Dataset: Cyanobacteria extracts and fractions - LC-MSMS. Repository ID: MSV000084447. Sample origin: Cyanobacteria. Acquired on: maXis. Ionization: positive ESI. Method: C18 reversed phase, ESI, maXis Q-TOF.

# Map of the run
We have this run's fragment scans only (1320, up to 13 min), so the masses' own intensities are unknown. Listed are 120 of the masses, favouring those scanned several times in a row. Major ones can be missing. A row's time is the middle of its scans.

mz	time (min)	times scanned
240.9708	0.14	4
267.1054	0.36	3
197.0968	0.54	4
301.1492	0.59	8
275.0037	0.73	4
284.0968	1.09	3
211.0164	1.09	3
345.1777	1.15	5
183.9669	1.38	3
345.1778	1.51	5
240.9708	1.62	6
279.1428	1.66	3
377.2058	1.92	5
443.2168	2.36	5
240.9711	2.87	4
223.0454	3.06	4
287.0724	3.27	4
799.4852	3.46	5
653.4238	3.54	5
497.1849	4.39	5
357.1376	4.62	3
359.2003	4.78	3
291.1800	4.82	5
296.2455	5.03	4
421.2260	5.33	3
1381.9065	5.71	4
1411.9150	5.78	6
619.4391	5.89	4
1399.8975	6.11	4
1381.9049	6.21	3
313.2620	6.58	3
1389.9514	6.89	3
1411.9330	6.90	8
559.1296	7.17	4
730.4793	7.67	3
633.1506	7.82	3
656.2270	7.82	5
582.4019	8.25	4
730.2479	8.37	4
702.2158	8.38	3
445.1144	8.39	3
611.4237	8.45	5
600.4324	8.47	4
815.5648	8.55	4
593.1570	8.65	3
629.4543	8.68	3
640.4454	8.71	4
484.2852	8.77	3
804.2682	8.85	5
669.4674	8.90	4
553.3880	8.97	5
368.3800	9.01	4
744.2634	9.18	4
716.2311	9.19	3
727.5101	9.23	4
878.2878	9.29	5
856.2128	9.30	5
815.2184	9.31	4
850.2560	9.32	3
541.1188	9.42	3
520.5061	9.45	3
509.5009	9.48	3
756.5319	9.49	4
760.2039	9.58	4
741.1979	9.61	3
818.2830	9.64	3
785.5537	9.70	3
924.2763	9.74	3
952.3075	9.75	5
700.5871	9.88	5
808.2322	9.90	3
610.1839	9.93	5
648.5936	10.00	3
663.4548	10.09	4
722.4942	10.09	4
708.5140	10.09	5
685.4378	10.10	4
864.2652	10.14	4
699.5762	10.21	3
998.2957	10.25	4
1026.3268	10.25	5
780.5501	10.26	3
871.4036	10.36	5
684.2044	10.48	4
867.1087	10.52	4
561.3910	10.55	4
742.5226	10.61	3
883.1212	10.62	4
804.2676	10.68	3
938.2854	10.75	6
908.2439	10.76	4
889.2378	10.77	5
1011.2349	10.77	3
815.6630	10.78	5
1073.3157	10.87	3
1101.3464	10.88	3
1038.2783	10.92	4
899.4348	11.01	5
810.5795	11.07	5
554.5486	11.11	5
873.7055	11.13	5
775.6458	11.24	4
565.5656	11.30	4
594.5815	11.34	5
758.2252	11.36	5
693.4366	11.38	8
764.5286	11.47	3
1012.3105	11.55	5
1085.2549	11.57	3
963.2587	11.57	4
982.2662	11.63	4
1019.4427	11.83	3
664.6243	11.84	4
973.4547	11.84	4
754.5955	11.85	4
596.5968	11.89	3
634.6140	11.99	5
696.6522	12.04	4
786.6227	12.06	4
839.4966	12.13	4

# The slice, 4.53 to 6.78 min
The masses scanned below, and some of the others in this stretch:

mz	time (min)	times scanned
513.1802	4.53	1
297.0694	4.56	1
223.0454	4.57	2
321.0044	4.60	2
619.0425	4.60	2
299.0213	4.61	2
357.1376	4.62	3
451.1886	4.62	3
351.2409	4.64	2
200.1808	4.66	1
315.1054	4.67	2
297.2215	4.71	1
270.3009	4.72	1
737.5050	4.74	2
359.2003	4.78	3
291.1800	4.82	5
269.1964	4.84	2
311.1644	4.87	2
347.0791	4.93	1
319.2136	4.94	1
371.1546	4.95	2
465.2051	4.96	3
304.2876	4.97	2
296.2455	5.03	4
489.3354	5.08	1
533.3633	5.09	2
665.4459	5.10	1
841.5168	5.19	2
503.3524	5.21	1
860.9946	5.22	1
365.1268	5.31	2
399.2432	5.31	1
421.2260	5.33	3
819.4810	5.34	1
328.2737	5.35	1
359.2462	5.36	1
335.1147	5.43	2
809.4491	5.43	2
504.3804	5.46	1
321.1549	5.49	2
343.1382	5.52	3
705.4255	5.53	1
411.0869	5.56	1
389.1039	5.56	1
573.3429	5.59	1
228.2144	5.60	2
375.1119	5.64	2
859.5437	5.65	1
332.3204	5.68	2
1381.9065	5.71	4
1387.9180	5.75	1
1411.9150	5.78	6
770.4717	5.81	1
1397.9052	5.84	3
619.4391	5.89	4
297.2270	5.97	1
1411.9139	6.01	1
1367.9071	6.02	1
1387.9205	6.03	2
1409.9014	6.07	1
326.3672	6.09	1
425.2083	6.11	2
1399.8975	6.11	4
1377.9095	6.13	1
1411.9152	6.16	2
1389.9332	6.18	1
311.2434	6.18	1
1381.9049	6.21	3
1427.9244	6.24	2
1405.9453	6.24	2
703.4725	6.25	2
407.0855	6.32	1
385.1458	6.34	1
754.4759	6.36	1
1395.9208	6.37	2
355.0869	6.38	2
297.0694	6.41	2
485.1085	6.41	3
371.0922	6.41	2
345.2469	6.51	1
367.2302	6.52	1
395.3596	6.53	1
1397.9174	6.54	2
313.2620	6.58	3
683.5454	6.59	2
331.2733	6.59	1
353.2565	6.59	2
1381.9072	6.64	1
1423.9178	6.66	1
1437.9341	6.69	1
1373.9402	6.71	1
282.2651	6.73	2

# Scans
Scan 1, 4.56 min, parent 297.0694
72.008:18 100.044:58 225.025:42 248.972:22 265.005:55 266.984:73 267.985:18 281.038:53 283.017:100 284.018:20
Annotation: Likely metal adduct ion. Confidence 0.70.

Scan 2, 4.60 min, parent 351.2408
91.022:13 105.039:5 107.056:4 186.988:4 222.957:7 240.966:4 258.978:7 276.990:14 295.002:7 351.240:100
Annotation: Best ion formula, uncertain: C21H32N2NaO+. This ion alone may not settle the call.

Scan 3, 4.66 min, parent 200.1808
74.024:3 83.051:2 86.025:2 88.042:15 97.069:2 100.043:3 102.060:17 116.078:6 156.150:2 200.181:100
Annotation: No annotation.

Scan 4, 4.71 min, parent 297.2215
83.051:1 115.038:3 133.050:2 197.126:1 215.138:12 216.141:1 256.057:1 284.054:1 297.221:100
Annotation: Candidate ion formulas, none certain: C16H29N2O3+, score 0.12.

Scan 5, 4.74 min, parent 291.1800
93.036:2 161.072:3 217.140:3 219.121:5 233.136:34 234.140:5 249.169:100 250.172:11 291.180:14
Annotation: Candidate ion formulas, none certain: C14H27O6+, score 0.44; C18H27OS+, score 0.09. Mass differences fit C2H2O to 249.169.

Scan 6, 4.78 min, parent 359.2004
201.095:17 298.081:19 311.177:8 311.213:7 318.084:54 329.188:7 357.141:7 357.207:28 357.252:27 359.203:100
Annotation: Mass differences fit CH2O to 329.188.

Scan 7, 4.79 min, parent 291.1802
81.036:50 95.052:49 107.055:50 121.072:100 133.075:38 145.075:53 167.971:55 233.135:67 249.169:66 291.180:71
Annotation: Mass differences fit C2H2O to 249.169.

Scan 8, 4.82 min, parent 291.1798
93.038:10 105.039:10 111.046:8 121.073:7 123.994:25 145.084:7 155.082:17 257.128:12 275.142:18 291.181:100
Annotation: Unknown.

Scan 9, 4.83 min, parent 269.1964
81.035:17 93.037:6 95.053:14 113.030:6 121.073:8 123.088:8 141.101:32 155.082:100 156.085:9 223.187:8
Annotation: Candidate ion formulas, none certain: C13H25N4O2+, score 0.24. Low-mass fragments fit 81.035 C5H5O+.

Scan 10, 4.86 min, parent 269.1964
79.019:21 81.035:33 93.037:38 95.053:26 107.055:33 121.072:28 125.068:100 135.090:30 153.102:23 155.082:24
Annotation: Low-mass fragments fit 81.035 C5H5O+.

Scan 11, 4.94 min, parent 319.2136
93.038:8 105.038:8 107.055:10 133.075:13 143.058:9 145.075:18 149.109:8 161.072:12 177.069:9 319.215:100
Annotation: Candidate ion formulas, none certain: C17H27N4O2+, score 0.08.

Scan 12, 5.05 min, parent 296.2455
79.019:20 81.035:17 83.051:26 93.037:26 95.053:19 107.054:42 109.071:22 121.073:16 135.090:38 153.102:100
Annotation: Low-mass fragments fit 81.035 C5H5O+.

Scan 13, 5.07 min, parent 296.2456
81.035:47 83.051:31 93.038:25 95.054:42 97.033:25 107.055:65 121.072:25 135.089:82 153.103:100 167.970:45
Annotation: Low-mass fragments fit 83.051 C5H7O+, 81.035 C5H5O+.

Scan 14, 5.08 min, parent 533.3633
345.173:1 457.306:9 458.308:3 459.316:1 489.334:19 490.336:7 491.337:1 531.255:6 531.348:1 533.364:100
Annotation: Candidate ion formulas, none certain: C27H53N2O6S+, score 0.14.

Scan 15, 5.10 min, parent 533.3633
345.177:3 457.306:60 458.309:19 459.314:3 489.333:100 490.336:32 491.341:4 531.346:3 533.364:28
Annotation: Candidate ion formulas, none certain: C27H53N2O6S+, score 0.22.

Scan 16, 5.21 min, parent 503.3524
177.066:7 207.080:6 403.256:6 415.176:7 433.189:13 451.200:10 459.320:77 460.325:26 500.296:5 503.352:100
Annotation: Candidate ion formulas, none certain: C26H51N2O5S+, score 0.10.

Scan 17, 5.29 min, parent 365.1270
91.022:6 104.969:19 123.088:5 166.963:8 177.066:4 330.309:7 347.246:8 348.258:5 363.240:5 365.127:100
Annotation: No confident match or formula.

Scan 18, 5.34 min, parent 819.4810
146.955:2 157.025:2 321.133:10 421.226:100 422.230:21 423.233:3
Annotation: The ion is C36H78NaO14P2+. Confidence 0.99. Likely class: Organic phosphoric acids and derivatives.

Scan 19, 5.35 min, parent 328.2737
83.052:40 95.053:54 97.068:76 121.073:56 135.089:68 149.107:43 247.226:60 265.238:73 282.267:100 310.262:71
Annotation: Mass differences fit H2O to 310.262, CH2O2 to 282.267.

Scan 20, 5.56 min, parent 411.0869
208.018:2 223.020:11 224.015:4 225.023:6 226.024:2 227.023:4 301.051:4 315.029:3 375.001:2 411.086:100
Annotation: Candidate ion formulas, none certain: C17H19N2O8S+, score 0.10.

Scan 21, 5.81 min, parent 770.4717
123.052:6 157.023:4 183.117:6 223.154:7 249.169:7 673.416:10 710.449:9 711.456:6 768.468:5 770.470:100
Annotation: Mass differences fit C2H4O2 to 710.449.

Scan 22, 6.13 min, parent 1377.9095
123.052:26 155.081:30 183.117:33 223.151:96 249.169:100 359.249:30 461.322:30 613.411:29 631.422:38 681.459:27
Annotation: Best ion formula, uncertain: C74H130NaO21+. This ion alone may not settle the call. Some main peaks are unassigned, so the spectrum may be mixed.

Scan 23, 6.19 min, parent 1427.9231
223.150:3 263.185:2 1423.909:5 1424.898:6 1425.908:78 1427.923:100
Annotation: The ion is C78H132NaO21+. This ion alone may not settle the call.

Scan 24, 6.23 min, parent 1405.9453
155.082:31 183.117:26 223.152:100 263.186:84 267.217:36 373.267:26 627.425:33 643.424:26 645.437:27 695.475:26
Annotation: C78H133O21+; most likely C78H132O21 as [M+H]+. No structure assigned. Some main peaks are unassigned, so the spectrum may be mixed.

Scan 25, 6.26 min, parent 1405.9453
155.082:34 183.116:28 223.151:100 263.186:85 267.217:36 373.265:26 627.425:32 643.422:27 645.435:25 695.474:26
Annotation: C78H133O21+; most likely C78H132O21 as [M+H]+. No structure assigned. Some main peaks are unassigned, so the spectrum may be mixed.

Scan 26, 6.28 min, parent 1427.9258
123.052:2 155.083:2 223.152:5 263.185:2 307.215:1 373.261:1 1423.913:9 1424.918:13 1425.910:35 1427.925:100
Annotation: Elutes with scan 24, and together they fit one molecule, C78H132O21, as [M+H]+ there and [M+Na]+ here. So this ion is probably C78H132NaO21+.

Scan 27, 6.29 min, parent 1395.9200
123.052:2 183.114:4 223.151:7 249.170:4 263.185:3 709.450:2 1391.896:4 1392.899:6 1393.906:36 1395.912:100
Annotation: The ion is C74H132NaO22+. This ion alone may not settle the call.

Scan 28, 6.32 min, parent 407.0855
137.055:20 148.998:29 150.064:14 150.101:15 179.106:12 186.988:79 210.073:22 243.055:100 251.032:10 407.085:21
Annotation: Candidate ion formulas, none certain: C17H19N4O4S2+, score 0.19.

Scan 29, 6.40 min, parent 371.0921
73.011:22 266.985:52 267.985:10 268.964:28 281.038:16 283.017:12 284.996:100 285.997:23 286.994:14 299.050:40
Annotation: Candidate ion formulas, none certain: C15H19N2O7S+, score 0.13.

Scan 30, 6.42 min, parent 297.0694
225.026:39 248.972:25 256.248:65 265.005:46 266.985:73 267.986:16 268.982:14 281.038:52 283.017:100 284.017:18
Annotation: Likely metal adduct ion. Confidence 0.70.

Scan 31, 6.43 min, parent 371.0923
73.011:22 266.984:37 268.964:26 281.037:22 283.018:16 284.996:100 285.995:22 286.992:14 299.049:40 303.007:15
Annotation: Candidate ion formulas, none certain: C15H19N2O7S+, score 0.08.

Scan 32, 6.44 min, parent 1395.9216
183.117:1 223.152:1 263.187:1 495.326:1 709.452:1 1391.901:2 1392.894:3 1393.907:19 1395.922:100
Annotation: The ion is C74H132NaO22+. This ion alone may not settle the call.

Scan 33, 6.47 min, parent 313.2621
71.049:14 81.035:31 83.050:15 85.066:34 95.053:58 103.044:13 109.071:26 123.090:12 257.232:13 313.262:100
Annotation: Low-mass fragments fit 85.066 C5H9O+.

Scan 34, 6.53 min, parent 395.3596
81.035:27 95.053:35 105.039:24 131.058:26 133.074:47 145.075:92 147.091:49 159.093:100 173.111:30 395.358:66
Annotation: Low-mass fragments fit 81.035 C5H5O+.

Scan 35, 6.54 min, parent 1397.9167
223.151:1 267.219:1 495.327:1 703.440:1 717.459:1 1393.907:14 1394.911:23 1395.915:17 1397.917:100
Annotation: The ion is C77H130NaO20+. This ion alone may not settle the call.

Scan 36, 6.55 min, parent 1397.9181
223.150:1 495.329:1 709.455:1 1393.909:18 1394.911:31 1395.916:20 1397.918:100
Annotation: The ion is C77H130NaO20+. This ion alone may not settle the call.

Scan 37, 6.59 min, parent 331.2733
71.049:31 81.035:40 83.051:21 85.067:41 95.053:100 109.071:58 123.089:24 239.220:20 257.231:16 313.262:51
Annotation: Mass differences fit H2O to 313.262. Low-mass fragments fit 81.035 C5H5O+.

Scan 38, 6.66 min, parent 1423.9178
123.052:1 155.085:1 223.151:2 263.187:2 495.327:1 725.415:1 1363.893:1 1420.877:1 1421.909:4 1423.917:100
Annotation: Best ion formula, uncertain: C75H132NaO23+. This ion alone may not settle the call.

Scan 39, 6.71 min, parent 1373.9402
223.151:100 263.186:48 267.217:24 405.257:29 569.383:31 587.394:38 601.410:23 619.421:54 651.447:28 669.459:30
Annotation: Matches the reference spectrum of Symplocolide A. Formula C74H132O22, ion [M+H]+, structure COC1CC(O)CC(=O)OC(C(C)C(O)C(C)CCC2CC(OC)CC(C)O2)C(C)C(O)CC(O)C(C)C(OC)CC2CC=CC(CC(OC)CC(O)CC(=O)OC(C(C)C(O)C(C)CCC3CC(OC)CC(C)O3)C(C)C(O)CC(O)C(C)C(OC)CC3CC=CC(C1)O3)O2. Compound class: Phenylpropanoids and polyketides > Macrolides and analogues.
Fragment ions:
  223.151: C10H23O5+
  263.186: C13H27O5+
  405.257: C31H33+

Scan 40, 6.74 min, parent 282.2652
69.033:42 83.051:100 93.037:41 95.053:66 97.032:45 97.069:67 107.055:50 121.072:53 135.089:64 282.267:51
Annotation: No confident match or formula.

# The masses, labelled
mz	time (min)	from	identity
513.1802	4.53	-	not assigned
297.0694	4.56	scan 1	probably a metal adduct ion
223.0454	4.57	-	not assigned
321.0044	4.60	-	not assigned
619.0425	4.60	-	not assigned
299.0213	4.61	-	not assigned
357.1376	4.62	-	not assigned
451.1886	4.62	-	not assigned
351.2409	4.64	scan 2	tentatively C21H32N2NaO+
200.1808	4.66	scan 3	not assigned
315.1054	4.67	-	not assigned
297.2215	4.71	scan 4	not assigned
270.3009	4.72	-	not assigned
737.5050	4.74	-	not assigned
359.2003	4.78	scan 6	not assigned
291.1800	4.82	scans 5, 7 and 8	not assigned
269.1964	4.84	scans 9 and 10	not assigned
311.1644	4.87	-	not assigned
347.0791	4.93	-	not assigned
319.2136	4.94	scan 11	not assigned
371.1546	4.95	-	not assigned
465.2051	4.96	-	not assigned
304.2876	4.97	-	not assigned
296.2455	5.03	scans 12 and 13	not assigned
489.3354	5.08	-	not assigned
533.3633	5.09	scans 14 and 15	not assigned
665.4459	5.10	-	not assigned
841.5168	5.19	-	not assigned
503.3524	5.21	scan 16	not assigned
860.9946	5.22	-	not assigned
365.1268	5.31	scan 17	not assigned
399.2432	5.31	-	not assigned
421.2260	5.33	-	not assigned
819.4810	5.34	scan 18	C36H78NaO14P2+
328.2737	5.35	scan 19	not assigned
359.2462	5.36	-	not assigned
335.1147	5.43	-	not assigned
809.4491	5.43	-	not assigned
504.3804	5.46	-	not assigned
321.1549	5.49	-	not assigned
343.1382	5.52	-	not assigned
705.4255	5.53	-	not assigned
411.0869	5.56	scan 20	not assigned
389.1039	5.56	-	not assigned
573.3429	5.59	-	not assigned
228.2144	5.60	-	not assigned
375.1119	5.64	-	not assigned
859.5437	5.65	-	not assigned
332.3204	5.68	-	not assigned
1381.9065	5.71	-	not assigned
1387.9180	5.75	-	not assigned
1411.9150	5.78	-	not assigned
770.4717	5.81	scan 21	not assigned
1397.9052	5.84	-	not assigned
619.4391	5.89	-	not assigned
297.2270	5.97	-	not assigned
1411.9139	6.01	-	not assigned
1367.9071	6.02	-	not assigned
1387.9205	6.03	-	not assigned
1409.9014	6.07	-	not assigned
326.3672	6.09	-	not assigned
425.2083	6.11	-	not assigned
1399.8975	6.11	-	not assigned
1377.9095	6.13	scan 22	tentatively C74H130NaO21+ (the spectrum may be mixed)
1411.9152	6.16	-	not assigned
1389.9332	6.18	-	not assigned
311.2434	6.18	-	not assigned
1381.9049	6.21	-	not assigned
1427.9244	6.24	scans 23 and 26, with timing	probably [M+Na]+ of the molecule that gives 1405.9453 (C78H132O21)
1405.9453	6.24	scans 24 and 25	probably C78H132O21 [M+H]+ (the spectrum may be mixed)
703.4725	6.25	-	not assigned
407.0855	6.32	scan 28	not assigned
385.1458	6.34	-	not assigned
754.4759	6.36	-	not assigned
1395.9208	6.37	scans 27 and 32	probably C74H132NaO22+
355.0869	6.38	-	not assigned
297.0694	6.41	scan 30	probably a metal adduct ion
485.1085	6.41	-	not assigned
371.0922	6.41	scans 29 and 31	not assigned
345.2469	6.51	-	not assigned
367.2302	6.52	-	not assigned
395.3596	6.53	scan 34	not assigned
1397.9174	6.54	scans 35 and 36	probably C77H130NaO20+
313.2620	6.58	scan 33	not assigned
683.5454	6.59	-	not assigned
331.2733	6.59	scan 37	not assigned
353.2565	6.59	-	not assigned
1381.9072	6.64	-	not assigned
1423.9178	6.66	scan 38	tentatively C75H132NaO23+
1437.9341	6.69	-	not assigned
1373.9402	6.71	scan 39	putatively Symplocolide A, C74H132O22 [M+H]+
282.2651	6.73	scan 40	not assigned

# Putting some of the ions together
- At 6.24 min, 2 masses probably come from one molecule, C78H132O21: 1405.9453 [M+H]+ and 1427.9244 [M+Na]+.